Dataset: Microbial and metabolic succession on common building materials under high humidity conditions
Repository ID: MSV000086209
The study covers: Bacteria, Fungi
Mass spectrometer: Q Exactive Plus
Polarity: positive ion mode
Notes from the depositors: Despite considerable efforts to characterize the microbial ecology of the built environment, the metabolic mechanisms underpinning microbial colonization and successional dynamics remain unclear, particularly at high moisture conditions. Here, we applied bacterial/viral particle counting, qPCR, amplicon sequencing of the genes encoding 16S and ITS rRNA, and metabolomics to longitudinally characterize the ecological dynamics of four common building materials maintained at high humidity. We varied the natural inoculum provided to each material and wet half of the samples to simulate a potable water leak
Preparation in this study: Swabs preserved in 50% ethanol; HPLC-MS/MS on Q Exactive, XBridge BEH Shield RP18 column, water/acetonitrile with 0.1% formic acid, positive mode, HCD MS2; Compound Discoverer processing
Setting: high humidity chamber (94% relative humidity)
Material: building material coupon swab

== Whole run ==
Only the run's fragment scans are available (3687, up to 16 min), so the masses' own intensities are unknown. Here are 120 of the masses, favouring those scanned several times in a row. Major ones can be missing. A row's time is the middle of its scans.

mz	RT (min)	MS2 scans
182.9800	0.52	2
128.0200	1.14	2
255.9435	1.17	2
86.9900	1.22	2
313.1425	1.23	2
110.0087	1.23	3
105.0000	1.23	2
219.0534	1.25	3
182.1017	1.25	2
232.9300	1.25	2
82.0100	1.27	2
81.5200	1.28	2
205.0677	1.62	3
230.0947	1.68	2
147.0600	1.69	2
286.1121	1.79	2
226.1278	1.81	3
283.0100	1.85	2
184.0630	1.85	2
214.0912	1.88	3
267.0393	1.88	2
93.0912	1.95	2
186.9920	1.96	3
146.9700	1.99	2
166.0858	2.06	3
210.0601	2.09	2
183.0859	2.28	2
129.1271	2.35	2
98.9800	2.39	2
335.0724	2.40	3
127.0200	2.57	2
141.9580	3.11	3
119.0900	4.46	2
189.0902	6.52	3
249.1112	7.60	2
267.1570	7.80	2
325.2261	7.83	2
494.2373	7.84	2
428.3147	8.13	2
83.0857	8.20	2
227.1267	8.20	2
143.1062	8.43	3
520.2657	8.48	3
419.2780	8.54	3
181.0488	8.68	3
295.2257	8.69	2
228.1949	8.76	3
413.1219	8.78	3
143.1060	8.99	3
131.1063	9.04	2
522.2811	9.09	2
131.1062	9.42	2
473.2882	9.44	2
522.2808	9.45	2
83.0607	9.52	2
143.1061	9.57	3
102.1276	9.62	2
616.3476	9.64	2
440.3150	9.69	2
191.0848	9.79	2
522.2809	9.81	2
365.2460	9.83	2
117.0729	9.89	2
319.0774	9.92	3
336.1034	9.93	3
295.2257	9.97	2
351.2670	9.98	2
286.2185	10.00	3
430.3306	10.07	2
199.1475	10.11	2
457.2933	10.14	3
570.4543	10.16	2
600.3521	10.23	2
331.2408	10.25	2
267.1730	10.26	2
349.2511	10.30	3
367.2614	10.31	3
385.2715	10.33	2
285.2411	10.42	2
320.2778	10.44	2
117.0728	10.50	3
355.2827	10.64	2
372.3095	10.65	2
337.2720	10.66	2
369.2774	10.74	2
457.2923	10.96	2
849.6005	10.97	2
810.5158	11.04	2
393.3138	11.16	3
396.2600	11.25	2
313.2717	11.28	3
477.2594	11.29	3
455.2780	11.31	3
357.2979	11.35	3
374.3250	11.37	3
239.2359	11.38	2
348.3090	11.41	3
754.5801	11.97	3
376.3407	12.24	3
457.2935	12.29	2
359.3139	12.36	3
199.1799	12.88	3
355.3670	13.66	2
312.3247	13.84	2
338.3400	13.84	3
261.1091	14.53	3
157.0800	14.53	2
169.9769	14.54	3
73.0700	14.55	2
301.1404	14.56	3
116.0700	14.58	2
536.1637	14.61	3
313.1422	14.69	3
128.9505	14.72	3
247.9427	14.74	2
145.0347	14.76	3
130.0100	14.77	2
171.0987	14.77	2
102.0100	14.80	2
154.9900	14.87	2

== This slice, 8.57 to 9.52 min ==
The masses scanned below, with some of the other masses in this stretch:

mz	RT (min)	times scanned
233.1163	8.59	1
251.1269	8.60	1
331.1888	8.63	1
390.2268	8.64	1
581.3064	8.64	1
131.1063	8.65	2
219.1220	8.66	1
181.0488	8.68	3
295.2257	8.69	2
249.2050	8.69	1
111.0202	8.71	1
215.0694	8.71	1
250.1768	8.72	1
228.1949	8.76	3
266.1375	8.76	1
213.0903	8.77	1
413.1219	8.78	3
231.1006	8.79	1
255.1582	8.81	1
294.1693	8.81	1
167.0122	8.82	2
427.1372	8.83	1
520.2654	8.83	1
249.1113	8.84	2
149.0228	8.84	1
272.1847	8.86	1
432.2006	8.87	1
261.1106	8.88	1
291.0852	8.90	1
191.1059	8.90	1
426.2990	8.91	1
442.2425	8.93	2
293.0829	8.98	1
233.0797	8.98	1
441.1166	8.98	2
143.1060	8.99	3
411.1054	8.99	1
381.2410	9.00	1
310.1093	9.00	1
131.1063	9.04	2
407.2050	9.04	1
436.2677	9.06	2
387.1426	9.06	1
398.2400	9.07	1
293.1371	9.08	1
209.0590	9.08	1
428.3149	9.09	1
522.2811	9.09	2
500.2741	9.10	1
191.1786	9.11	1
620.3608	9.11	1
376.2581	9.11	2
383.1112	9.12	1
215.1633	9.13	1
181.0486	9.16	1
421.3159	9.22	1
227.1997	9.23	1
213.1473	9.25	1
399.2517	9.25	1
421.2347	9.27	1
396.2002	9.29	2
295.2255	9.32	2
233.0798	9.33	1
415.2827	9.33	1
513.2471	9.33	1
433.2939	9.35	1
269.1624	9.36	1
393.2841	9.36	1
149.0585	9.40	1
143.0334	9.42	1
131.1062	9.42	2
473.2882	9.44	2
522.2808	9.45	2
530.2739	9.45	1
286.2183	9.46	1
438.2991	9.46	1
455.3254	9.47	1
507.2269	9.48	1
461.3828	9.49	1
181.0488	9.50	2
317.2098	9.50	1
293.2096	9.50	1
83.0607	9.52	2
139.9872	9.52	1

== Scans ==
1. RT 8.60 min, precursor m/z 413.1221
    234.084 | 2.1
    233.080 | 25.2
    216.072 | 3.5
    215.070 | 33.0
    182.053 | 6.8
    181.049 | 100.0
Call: Likely formula C22H20O8 ([M+H]+, ion C22H21O8+). Estimated probability 0.99.
Annotated peaks: 233.080 C13H13O4+; 215.070 C13H11O3+; 181.049 C9H9O4+

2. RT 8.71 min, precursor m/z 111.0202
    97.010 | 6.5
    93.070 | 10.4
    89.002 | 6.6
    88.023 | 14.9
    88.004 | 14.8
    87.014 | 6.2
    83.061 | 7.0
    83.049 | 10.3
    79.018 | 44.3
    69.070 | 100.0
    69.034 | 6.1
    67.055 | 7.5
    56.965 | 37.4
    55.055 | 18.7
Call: Ion formula probably C4H8KO+. Another ion of the same compound would help confirm this. Much of the strong signal is not assigned to this ion.

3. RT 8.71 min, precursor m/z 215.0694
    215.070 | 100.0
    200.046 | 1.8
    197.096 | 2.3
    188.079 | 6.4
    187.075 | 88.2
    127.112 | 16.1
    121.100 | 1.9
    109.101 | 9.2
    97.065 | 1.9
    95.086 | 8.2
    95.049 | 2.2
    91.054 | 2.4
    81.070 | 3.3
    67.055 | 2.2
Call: Ion formula probably C13H11O3+. Estimated probability 0.75.
Annotated peaks: 215.070 C13H11O3+ precursor; 187.075 C12H11O2+ (loss of CO)

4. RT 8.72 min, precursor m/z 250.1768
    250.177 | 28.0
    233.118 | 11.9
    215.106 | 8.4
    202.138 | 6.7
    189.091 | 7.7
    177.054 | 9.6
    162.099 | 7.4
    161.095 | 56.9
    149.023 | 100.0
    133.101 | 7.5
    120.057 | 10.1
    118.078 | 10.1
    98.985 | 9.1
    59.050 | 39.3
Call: Ion formula C13H25NNaO2+; adduct and structure open. Another ion of the same compound would help confirm this. Much of the strong signal is not assigned to this ion.

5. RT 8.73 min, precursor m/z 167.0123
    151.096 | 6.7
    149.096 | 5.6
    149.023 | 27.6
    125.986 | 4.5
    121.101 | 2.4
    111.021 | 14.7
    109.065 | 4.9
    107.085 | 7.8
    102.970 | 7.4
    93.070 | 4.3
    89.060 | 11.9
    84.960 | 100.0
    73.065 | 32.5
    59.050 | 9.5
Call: Small ions: 59.050 C3H7O+.

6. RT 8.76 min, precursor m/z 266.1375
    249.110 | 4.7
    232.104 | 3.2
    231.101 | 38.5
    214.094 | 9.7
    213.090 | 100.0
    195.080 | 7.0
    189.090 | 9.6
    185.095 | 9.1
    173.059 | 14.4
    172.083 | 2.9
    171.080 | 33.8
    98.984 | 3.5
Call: Likely formula C14H16O4 ([M+NH4]+, ion C14H20NO4+). Estimated probability 0.99. Class: Benzopyrans.
Structure candidates for C14H16O4 [M+NH4]+, most likely first: 8-hydroxy-3-(4-oxopentyl)-3,4-dihydroisochromen-1-one, CC(=O)CCCC1Cc2cccc(O)c2C(=O)O1: 19%; something else: 81%
Annotated peaks: 249.110 C14H17O4+ (loss of NH3); 231.101 C14H15O3+ (loss of H2O + NH3); 213.090 C14H13O2+ (loss of 2 H2O + NH3); 195.080 C14H11O+; 189.090 C12H13O2+ (loss of C2H7NO2); 185.095 C13H13O+; 173.059 C11H9O2+; 171.080 C12H11O+

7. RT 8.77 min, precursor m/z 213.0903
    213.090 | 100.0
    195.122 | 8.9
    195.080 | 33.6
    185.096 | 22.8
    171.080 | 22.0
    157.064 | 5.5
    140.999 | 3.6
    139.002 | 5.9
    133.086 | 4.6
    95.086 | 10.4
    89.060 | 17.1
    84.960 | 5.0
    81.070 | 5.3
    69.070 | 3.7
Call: Ion formula C14H13O2+; adduct and structure open. This scan alone may not settle the call. Estimated probability 0.97.
Annotated peaks: 213.090 C14H13O2+ precursor; 195.080 C14H11O+ (loss of H2O); 185.096 C13H13O+ (loss of CO); 171.080 C12H11O+ (loss of C2H2O); 157.064 C11H9O+ (loss of C3H4O); 81.070 C6H9+

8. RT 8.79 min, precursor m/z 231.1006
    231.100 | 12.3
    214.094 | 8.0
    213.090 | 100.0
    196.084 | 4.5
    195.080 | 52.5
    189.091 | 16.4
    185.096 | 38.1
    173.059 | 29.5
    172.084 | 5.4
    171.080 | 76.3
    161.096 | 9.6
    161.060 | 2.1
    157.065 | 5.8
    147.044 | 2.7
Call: Comes out with scan 6, and the two masses fit one molecule, C14H16O4, as [M+NH4]+ there and [M+H-H2O]+ here. That would make the ion C14H15O3+.
Annotated peaks: 231.100 C14H15O3+ precursor; 213.090 C14H13O2+ (loss of H2O); 195.080 C14H11O+ (loss of 2 H2O); 189.091 C12H13O2+ (loss of C2H2O); 185.096 C13H13O+ (loss of CH2O2); 173.059 C11H9O2+ (loss of C3H6O); 171.080 C12H11O+ (loss of C2H4O2); 161.096 C11H13O+ (loss of C3H2O2); 157.065 C11H9O+ (loss of C3H6O2)

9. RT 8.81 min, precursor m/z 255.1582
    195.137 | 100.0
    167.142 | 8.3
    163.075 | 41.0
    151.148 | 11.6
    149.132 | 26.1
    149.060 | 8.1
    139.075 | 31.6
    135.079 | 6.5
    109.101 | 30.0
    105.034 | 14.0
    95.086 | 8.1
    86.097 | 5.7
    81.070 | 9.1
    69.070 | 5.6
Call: Likely formula C14H22O4 ([M+H]+, ion C14H23O4+). Estimated probability 0.86.
Annotated peaks: 195.137 C12H19O2+ (loss of C2H4O2); 167.142 C11H19O+ (loss of C3H4O3); 151.148 C11H19+; 149.132 C11H17+; 139.075 C8H11O2+; 135.079 C9H11O+; 109.101 C8H13+; 105.034 C7H5O+; 95.086 C7H11+; 81.070 C6H9+; 69.070 C5H9+

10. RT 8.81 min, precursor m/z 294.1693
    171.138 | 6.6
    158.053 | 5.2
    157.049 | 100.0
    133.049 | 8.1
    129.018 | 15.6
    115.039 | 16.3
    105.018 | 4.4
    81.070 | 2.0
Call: Tentative formulas, best first: C16H24NO4+, score 0.73. Assuming C16H24NO4+: fragments: 171.138 C10H19O2+, 157.049 C7H9O4+, 133.049 C5H9O4+, 129.018 C5H5O4+, 115.039 C5H7O3+, 105.018 C3H5O4+.

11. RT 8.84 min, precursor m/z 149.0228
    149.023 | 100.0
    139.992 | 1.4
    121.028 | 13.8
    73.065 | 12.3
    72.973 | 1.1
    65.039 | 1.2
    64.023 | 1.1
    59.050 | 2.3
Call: Ion formula C8H5O3+; adduct and structure open.

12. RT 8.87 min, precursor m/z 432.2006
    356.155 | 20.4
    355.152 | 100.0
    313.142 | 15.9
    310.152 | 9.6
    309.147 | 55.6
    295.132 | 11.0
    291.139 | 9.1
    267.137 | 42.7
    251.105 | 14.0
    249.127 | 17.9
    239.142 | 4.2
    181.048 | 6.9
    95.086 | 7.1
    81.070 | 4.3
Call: Ion formula probably C23H30NO7+. Estimated probability 0.79.
Annotated peaks: 355.152 C21H23O5+ (loss of C2H7NO2); 313.142 C19H21O4+; 309.147 C20H21O3+; 295.132 C19H19O3+; 291.139 C20H19O2+; 267.137 C18H19O2+; 251.105 C17H15O2+; 249.127 C18H17O+; 239.142 C17H19O+; 181.048 C9H9O4+; 95.086 C7H11+; 81.070 C6H9+

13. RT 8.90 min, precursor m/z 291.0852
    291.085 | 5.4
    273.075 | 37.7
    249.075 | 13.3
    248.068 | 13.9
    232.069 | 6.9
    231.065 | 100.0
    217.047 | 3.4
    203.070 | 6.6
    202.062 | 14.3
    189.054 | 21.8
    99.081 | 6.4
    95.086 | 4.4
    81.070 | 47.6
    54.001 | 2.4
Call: Likely formula C15H14O6 ([M+H]+, ion C15H15O6+). Estimated probability 0.93.
Annotated peaks: 291.085 C15H15O6+ precursor; 273.075 C15H13O5+ (loss of H2O); 249.075 C13H13O5+ (loss of C2H2O); 248.068 C13H12O5+•; 231.065 C13H11O4+ (loss of C2H4O2); 203.070 C12H11O3+ (loss of C3H4O3); 202.062 C12H10O3+•; 189.054 C11H9O3+; 95.086 C7H11+; 81.070 C6H9+

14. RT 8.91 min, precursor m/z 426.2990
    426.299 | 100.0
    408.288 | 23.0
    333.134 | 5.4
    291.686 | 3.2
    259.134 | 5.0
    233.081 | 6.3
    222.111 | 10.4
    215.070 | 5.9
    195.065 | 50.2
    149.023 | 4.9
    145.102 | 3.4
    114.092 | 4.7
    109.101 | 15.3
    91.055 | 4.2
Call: Likely formula C27H39NO3 ([M+H]+, ion C27H40NO3+).

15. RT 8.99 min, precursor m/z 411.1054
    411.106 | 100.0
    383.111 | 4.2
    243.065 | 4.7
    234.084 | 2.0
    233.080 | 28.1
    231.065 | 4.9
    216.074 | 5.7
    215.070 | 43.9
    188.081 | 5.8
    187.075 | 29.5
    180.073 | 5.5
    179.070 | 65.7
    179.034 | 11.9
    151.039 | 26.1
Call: Ion formula C22H19O8+; adduct and structure open. Estimated probability 0.92.
Annotated peaks: 411.106 C22H19O8+ precursor; 383.111 C21H19O7+ (loss of CO); 243.065 C14H11O4+; 233.080 C13H13O4+; 231.065 C13H11O4+; 215.070 C13H11O3+; 187.075 C12H11O2+; 179.070 C10H11O3+; 179.034 C9H7O4+; 151.039 C8H7O3+

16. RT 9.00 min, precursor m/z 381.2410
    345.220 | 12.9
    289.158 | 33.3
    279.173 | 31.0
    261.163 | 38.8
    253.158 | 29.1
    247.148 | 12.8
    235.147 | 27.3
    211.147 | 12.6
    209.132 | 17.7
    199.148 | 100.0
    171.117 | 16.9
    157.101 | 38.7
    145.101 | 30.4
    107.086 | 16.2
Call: Ion formula probably C25H33O3+. Estimated probability 0.80.
Annotated peaks: 345.220 C25H29O+ (loss of 2 H2O); 279.173 C20H23O+; 261.163 C20H21+; 253.158 C18H21O+; 247.148 C19H19+; 235.147 C18H19+; 211.147 C16H19+; 209.132 C16H17+; 199.148 C15H19+; 171.117 C13H15+; 157.101 C12H13+; 145.101 C11H13+; 107.086 C8H11+

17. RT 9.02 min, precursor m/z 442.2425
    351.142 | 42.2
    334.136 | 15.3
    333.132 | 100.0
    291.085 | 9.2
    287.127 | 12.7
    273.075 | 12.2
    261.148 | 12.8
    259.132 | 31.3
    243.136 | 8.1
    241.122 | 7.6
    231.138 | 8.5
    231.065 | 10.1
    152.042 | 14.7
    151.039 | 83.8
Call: Likely formula C22H32O8 ([M+NH4]+, ion C22H36NO8+). Much of the strong signal is not assigned to this ion.

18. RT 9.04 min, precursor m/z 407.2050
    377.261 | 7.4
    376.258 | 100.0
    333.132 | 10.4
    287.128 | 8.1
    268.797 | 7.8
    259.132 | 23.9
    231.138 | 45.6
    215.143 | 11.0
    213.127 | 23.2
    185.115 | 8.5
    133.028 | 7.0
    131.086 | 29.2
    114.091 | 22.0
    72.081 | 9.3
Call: Likely formula C22H30O7 ([M+H]+, ion C22H31O7+). Estimated probability 0.73.
Annotated peaks: 333.132 C18H21O6+ (loss of C4H10O); 287.128 C17H19O4+; 259.132 C16H19O3+; 231.138 C15H19O2+; 215.143 C15H19O+; 213.127 C15H17O+; 133.028 C8H5O2+; 131.086 C10H11+

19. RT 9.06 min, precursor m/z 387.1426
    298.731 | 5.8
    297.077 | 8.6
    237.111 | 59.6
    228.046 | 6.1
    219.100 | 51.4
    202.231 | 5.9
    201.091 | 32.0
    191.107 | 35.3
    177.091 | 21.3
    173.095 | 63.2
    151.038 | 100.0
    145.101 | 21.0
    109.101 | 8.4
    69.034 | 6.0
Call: Likely formula C21H22O7 ([M+H]+, ion C21H23O7+). Estimated probability 0.97.
Structure candidates for C21H22O7 [M+H]+, most likely first: CC=CC1=CC2=C(CO1)C(OC(=O)c1c(C)cc(O)cc1O)C(C)(O)C(=O)C2: 25%; something else: 75%
Annotated peaks: 297.077 C17H13O5+ (loss of C4H10O2); 237.111 C13H17O4+; 219.100 C13H15O3+; 201.091 C13H13O2+; 191.107 C12H15O2+; 177.091 C11H13O2+; 173.095 C12H13O+; 151.038 C8H7O3+; 145.101 C11H13+; 109.101 C8H13+; 69.034 C4H5O+

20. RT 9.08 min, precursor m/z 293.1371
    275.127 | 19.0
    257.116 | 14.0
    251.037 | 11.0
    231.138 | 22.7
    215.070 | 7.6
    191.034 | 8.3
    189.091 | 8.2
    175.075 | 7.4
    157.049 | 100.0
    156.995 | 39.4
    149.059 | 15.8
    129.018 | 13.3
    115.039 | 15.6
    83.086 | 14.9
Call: Tentatively Cladosporin, CC1CCCC(CC2Cc3cc(O)cc(O)c3C(=O)O2)O1 or a related isomer (C16H20O5, [M+H]+). Estimated probability 0.51.
Structure candidates for C16H20O5 [M+H]+, most likely first: Cladosporin, CC1CCCC(CC2Cc3cc(O)cc(O)c3C(=O)O2)O1: 25%; something else: 75%
Annotated peaks: 275.127 C16H19O4+ (loss of H2O); 257.116 C16H17O3+ (loss of 2 H2O); 231.138 C15H19O2+ (loss of CH2O3); 215.070 C13H11O3+; 191.034 C10H7O4+; 189.091 C12H13O2+; 175.075 C11H11O2+; 157.049 C7H9O4+; 149.059 C9H9O2+; 129.018 C5H5O4+; 115.039 C5H7O3+; 83.086 C6H11+

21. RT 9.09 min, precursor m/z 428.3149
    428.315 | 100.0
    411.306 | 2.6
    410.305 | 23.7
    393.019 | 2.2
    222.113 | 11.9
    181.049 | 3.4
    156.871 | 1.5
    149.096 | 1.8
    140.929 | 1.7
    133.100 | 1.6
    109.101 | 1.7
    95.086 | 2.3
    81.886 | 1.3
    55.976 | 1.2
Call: Likely formula C27H41NO3 ([M+H]+, ion C27H42NO3+). Estimated probability 0.71.
Structure candidates, most likely first: Sipeimone, CC1CCC2N(C1)CC1C3CC4C(CC(=O)C5CC(=O)CCC54C)C3CCC1C2(C)O as [M+H]+: 29%; CC1CCC2(NC1)OC1CC3C4C(=O)C=C5CC(O)CCC5(C)C4CCC3(C)C1C2C as [M+H]+: 6%; Imperialine beta-N-oxide, CC1CCC2C(C)(O)C3CCC4C(CC5C4CC(=O)C4CC(O)CCC45C)C3C[N+]2([O-])C1 as [M+H-H2O]+: 4%; something else: 61%
Annotated peaks: 428.315 C27H42NO3+ precursor; 410.305 C27H40NO2+ (loss of H2O); 222.113 C12H16NO3+; 149.096 C10H13O+; 133.100 C10H13+; 109.101 C8H13+; 95.086 C7H11+

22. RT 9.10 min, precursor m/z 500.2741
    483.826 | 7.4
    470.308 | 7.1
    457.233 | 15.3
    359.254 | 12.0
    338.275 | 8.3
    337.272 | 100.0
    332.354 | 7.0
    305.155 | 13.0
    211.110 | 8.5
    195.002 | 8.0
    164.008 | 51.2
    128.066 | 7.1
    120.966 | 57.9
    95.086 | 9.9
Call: Probably LPE 18:2, C23H44NO7P, as [M+Na]+. Estimated probability 0.87.
Annotated peaks: 457.233 C21H39NaO7P+ (loss of C2H5N); 359.254 C21H36NaO3+; 195.002 C3H9NaO6P+; 164.008 C2H8NNaO4P+; 95.086 C7H11+

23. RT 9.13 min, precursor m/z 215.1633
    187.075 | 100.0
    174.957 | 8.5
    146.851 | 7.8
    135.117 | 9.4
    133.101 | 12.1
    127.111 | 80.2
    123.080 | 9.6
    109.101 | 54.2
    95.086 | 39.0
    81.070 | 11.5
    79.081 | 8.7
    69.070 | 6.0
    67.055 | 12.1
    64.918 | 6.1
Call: Likely formula C12H22O3 ([M+H]+, ion C12H23O3+). Estimated probability 0.88.
Structure candidates for C12H22O3 [M+H]+, most likely first: CCCCCCCC(=O)OCC=CCO (in silico): 13%; 5-oxododecanoic Acid, CCCCCCCC(=O)CCCC(=O)O: 7%; (2,4,4-trimethyloxolan-2-yl)methyl 2-methylpropanoate, CC(C)C(=O)OCC1(C)CC(C)(C)CO1: 3%; something else: 77%
Annotated peaks: 135.117 C10H15+; 133.101 C10H13+; 127.111 C8H15O+ (loss of C4H8O2); 109.101 C8H13+; 95.086 C7H11+; 81.070 C6H9+; 69.070 C5H9+; 67.055 C5H7+

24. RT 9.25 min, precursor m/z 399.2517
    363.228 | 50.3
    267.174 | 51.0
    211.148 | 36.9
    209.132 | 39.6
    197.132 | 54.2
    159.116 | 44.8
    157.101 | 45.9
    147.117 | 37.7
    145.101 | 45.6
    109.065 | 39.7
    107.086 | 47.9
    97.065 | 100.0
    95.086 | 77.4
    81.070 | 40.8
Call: Ion formula C25H35O4+; adduct and structure open. Estimated probability 0.97.
Annotated peaks: 267.174 C19H23O+; 211.148 C16H19+; 209.132 C16H17+; 197.132 C15H17+; 159.116 C12H15+; 157.101 C12H13+; 147.117 C11H15+; 145.101 C11H13+; 109.065 C7H9O+; 107.086 C8H11+; 97.065 C6H9O+; 95.086 C7H11+; 81.070 C6H9+

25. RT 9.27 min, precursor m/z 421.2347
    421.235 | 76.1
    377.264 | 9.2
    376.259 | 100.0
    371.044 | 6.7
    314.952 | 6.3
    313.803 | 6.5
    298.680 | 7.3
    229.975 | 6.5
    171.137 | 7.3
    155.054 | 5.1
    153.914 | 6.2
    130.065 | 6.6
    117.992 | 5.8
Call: Ion formula C25H34NaO4+; adduct and structure open. Another ion of the same compound would help confirm this. Much of the strong signal is not assigned to this ion.

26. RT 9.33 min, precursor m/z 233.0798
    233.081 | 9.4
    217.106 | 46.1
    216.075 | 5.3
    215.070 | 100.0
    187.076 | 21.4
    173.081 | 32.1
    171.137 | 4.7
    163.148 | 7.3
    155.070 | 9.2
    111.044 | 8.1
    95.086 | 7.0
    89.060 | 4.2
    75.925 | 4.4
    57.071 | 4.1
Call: Likely formula C13H12O4 ([M+H]+, ion C13H13O4+). Estimated probability 0.94.
Annotated peaks: 233.081 C13H13O4+ precursor; 215.070 C13H11O3+ (loss of H2O); 187.076 C12H11O2+ (loss of CH2O2); 111.044 C6H7O2+

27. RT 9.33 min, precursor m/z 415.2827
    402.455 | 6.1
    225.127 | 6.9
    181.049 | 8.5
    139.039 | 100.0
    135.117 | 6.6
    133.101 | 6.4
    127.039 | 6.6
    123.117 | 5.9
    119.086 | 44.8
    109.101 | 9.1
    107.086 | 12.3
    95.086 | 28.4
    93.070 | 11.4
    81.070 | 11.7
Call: Likely formula C26H38O4 ([M+H]+, ion C26H39O4+). Estimated probability 0.78.
Structure candidates for C26H38O4 [M+H]+, most likely first: Chevalone E, Cc1cc(=O)c2c(o1)OC1(C)CCC3C(C)(CCC4C(C)(C)C(O)CCC43C)C1C2: 4%; Sartorypyrone C, CC1=C(Cc2c(O)cc(C)oc2=O)C2(C)CCC3C(C)(C)C(O)CCC3(C)C2CC1: 4%; sartorypyrone D, C=C1CCC(O)C(C)(C)C1CCC(C)=CCCC(C)=CCc1c(O)cc(C)oc1=O: 4%; something else: 88%
Annotated peaks: 225.127 C16H17O+; 181.049 C9H9O4+; 139.039 C7H7O3+; 135.117 C10H15+; 133.101 C10H13+; 127.039 C6H7O3+; 123.117 C9H15+; 119.086 C9H11+; 109.101 C8H13+; 107.086 C8H11+; 95.086 C7H11+; 93.070 C7H9+; 81.070 C6H9+

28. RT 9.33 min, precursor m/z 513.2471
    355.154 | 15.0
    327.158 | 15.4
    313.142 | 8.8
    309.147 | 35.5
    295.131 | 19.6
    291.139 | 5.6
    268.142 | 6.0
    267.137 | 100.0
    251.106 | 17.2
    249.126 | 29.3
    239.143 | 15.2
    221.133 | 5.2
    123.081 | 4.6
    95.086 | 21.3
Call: Tentative formulas, best first: C29H37O8+, score 0.56. The first would be C29H36O8 as [M+H]+. Assuming C29H37O8+: fragments: 355.154 C21H23O5+, 327.158 C20H23O4+, 313.142 C19H21O4+, 309.147 C20H21O3+, 295.131 C19H19O3+, 291.139 C20H19O2+, 267.137 C18H19O2+, 251.106 C17H15O2+, 249.126 C18H17O+, 239.143 C17H19O+, 221.133 C17H17+, 123.081 C8H11O+, 95.086 C7H11+.

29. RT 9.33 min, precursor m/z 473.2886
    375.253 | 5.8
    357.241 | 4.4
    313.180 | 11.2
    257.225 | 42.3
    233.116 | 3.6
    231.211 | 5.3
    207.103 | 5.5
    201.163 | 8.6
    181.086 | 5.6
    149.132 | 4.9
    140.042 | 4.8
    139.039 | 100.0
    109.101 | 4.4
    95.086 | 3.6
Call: Likely formula C28H40O6 ([M+H]+, ion C28H41O6+). Estimated probability 0.88.
Annotated peaks: 375.253 C23H35O4+ (loss of C5H6O2); 357.241 C23H33O3+; 313.180 C20H25O3+; 257.225 C19H29+; 231.211 C17H27+; 207.103 C12H15O3+; 201.163 C15H21+; 181.086 C10H13O3+; 149.132 C11H17+; 139.039 C7H7O3+; 109.101 C8H13+

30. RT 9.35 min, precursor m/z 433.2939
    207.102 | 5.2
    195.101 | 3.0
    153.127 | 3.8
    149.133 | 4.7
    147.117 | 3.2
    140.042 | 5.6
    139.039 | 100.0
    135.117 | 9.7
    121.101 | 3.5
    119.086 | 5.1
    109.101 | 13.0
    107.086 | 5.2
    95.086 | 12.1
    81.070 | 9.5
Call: Likely formula C26H40O5 ([M+H]+, ion C26H41O5+). Estimated probability 0.74.
Structure candidates for C26H40O5 [M+H]+, most likely first: Sartorypyrone E, CC(=CCCC(C)=CCc1c(O)cc(C)oc1=O)CCC=C(C)CCC(O)C(C)(C)O: 23%; something else: 77%
Annotated peaks: 207.102 C12H15O3+; 149.133 C11H17+; 139.039 C7H7O3+; 135.117 C10H15+; 119.086 C9H11+; 109.101 C8H13+; 107.086 C8H11+; 95.086 C7H11+; 81.070 C6H9+

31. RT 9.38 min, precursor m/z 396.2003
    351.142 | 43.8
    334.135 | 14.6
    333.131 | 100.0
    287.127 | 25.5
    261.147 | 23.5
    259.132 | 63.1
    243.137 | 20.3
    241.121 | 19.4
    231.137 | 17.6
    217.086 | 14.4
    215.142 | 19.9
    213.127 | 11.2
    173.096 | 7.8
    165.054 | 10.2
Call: Likely formula C20H26O7 ([M+NH4]+, ion C20H30NO7+). Estimated probability 0.98.
Annotated peaks: 351.142 C18H23O7+ (loss of C2H7N); 333.131 C18H21O6+; 287.127 C17H19O4+; 261.147 C16H21O3+; 259.132 C16H19O3+; 243.137 C16H19O2+; 231.137 C15H19O2+; 217.086 C13H13O3+; 215.142 C15H19O+; 213.127 C15H17O+; 173.096 C12H13O+; 165.054 C9H9O3+

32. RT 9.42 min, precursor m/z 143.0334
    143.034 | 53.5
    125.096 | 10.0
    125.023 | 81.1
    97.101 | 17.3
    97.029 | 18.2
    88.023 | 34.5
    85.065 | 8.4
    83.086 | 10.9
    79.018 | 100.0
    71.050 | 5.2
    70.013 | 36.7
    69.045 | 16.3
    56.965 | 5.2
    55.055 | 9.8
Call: Likely formula C6H6O4 ([M+H]+, ion C6H7O4+). Estimated probability 0.76.
Annotated peaks: 143.034 C6H7O4+ precursor; 125.023 C6H5O3+ (loss of H2O); 97.029 C5H5O2+ (loss of CH2O2); 79.018 C5H3O+ (loss of CH2O2 + H2O); 55.055 C4H7+ (loss of C2O4)

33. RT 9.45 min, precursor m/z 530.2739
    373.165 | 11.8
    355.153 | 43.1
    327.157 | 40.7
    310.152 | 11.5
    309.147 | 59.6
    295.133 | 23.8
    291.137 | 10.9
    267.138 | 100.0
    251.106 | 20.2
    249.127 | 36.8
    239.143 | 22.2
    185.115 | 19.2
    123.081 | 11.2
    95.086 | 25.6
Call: Small ions: 123.081 C8H11O+, 95.086 C7H11+.

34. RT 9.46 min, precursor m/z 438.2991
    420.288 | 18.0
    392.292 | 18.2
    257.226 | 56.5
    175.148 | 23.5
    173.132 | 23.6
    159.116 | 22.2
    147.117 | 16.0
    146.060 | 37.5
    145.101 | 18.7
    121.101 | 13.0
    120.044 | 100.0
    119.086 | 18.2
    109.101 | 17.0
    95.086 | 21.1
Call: Likely formula C28H39NO3 ([M+H]+, ion C28H40NO3+). Estimated probability 0.83.
Annotated peaks: 420.288 C28H38NO2+ (loss of H2O); 392.292 C27H38NO+ (loss of CH2O2); 257.226 C19H29+; 175.148 C13H19+; 173.132 C13H17+; 159.116 C12H15+; 147.117 C11H15+; 146.060 C9H8NO+; 145.101 C11H13+; 121.101 C9H13+; 120.044 C7H6NO+; 119.086 C9H11+; 109.101 C8H13+; 95.086 C7H11+

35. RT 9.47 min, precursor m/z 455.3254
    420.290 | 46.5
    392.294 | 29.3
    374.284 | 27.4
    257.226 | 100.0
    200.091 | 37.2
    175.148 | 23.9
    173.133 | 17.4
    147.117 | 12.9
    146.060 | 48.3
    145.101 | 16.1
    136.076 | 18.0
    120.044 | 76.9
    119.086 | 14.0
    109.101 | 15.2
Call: Comes out with scan 34, and together they fit one molecule, C28H39NO3, as [M+H]+ there and [M+NH4]+ here. That would make the ion C28H43N2O3+.
Annotated peaks: 420.290 C28H38NO2+ (loss of H2O + NH3); 392.294 C27H38NO+ (loss of CH5NO2); 374.284 C27H36N+; 257.226 C19H29+; 175.148 C13H19+; 173.133 C13H17+; 147.117 C11H15+; 146.060 C9H8NO+; 145.101 C11H13+; 136.076 C8H10NO+; 120.044 C7H6NO+; 119.086 C9H11+; 109.101 C8H13+

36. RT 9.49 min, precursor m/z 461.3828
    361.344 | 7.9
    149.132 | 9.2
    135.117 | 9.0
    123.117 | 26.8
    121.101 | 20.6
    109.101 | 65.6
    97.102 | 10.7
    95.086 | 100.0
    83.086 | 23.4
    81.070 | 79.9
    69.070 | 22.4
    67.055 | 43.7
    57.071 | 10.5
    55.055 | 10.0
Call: Ion formula probably C26H53O6+. Estimated probability 0.59.
Structure candidates for C26H52O6 [M+H]+, most likely first: [1,2,2,3,3-pentakis(hydroxymethyl)cycloicosyl]methanol, OCC1(CO)CCCCCCCCCCCCCCCCCC(CO)(CO)C1(CO)CO: 10%; something else: 90%
Annotated peaks: 361.344 C25H45O+; 149.132 C11H17+; 135.117 C10H15+; 123.117 C9H15+; 121.101 C9H13+; 109.101 C8H13+; 97.102 C7H13+; 95.086 C7H11+; 83.086 C6H11+; 81.070 C6H9+; 69.070 C5H9+; 67.055 C5H7+; 57.071 C4H9+; 55.055 C4H7+

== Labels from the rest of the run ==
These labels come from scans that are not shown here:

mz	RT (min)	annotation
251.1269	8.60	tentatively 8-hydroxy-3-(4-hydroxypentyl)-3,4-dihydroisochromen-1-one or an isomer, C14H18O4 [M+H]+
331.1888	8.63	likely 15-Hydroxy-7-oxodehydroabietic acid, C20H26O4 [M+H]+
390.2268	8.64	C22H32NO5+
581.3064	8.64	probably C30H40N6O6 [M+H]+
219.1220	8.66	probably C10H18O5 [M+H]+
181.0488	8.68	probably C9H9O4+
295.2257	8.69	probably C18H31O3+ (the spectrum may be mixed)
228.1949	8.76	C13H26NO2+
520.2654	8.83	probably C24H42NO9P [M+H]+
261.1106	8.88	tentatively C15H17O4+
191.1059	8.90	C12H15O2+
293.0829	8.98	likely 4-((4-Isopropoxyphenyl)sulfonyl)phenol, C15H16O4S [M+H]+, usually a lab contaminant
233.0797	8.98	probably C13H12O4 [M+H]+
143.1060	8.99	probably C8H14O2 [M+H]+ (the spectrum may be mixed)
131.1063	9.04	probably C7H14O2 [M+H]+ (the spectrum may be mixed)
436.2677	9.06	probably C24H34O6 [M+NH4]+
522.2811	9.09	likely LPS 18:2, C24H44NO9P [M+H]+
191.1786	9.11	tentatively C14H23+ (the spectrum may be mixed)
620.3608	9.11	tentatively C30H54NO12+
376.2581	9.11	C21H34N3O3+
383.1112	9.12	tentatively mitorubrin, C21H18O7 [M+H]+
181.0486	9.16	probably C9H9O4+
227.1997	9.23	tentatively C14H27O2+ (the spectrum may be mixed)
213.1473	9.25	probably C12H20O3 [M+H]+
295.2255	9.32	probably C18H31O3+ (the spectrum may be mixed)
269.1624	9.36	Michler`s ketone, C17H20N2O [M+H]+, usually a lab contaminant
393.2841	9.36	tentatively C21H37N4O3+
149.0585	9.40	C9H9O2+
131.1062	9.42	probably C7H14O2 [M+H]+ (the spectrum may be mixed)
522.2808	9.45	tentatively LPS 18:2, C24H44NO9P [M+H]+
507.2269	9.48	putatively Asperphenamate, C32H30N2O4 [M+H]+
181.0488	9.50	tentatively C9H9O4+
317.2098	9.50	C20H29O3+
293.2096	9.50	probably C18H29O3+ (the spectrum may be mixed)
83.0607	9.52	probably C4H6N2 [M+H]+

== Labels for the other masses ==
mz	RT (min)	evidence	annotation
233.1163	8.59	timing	probably [M+H-H2O]+ of the molecule that gives 251.1269 (C14H18O4)
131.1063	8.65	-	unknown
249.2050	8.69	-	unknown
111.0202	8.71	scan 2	tentatively C4H8KO+ (the spectrum may be mixed)
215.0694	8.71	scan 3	tentatively C13H11O3+
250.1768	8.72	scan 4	probably C13H25NNaO2+ (the spectrum may be mixed)
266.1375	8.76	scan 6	probably C14H16O4 [M+NH4]+
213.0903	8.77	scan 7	probably C14H13O2+
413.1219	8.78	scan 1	probably C22H20O8 [M+H]+
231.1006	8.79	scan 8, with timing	probably [M+H-H2O]+ of the molecule that gives 266.1375 (C14H16O4)
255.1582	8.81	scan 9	probably C14H22O4 [M+H]+
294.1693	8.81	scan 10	unknown
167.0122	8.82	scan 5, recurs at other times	unknown (perhaps background, or a peak's tail)
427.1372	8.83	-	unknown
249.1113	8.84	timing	probably [M+H]+ of the molecule that gives 266.1375 (C14H16O4)
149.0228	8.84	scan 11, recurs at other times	probably C8H5O3+ (perhaps background, or a peak's tail)
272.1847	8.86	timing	probably [M+NH4]+ of the molecule that gives 255.1582 (C14H22O4)
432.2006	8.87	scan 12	tentatively C23H30NO7+
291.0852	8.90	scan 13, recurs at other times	probably C15H14O6 [M+H]+ (perhaps background, or a peak's tail)
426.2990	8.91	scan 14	probably C27H39NO3 [M+H]+
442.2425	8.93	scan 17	probably C22H32O8 [M+NH4]+ (the spectrum may be mixed)
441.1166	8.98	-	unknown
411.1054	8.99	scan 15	C22H19O8+
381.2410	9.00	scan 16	tentatively C25H33O3+
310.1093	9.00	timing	probably [M+NH4]+ of the molecule that gives 293.0829 (likely 4-((4-Isopropoxyphenyl)sulfonyl)phenol), usually a lab contaminant
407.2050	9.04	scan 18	probably C22H30O7 [M+H]+
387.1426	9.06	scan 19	probably C21H22O7 [M+H]+
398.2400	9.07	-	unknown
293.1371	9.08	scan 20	tentatively Cladosporin or an isomer, C16H20O5 [M+H]+
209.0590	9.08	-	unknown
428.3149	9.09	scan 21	probably C27H41NO3 [M+H]+
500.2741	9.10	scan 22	likely LPE 18:2, C23H44NO7P [M+Na]+
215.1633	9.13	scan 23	probably C12H22O3 [M+H]+
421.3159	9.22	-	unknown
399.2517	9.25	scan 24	C25H35O4+
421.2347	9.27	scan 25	probably C25H34NaO4+ (the spectrum may be mixed)
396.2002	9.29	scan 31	probably C20H26O7 [M+NH4]+
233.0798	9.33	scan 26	probably C13H12O4 [M+H]+
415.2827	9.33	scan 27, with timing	probably [M+H-H2O]+ of the molecule that gives 433.2939 (C26H40O5)
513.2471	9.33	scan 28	unknown
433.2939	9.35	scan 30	probably C26H40O5 [M+H]+
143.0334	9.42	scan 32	probably C6H6O4 [M+H]+
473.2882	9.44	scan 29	probably C28H40O6 [M+H]+
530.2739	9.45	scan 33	unknown
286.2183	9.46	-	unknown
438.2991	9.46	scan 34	probably C28H39NO3 [M+H]+
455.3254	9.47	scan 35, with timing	probably [M+NH4]+ of the molecule that gives 438.2991 (C28H39NO3)
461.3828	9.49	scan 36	tentatively C26H53O6+
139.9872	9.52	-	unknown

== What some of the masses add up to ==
- At 8.60 min, 2 masses probably come from one molecule, tentatively 8-hydroxy-3-(4-hydroxypentyl)-3,4-dihydroisochromen-1-one or an isomer (C14H18O4): 251.1269 [M+H]+ and 233.1163 [M+H-H2O]+.
- At 8.76 min, 3 masses probably come from one molecule, C14H16O4: 266.1375 [M+NH4]+, 249.1113 [M+H]+ and 231.1006 [M+H-H2O]+.
- At 8.81 min, 2 masses probably come from one molecule, C14H22O4: 255.1582 [M+H]+ and 272.1847 [M+NH4]+.
- At 8.98 min, 2 masses probably come from one molecule, likely 4-((4-Isopropoxyphenyl)sulfonyl)phenol (C15H16O4S), usually a lab contaminant: 293.0829 [M+H]+ and 310.1093 [M+NH4]+.
- At 9.35 min, 2 masses probably come from one molecule, C26H40O5: 433.2939 [M+H]+ and 415.2827 [M+H-H2O]+.
- At 9.46 min, 2 masses probably come from one molecule, C28H39NO3: 438.2991 [M+H]+ and 455.3254 [M+NH4]+.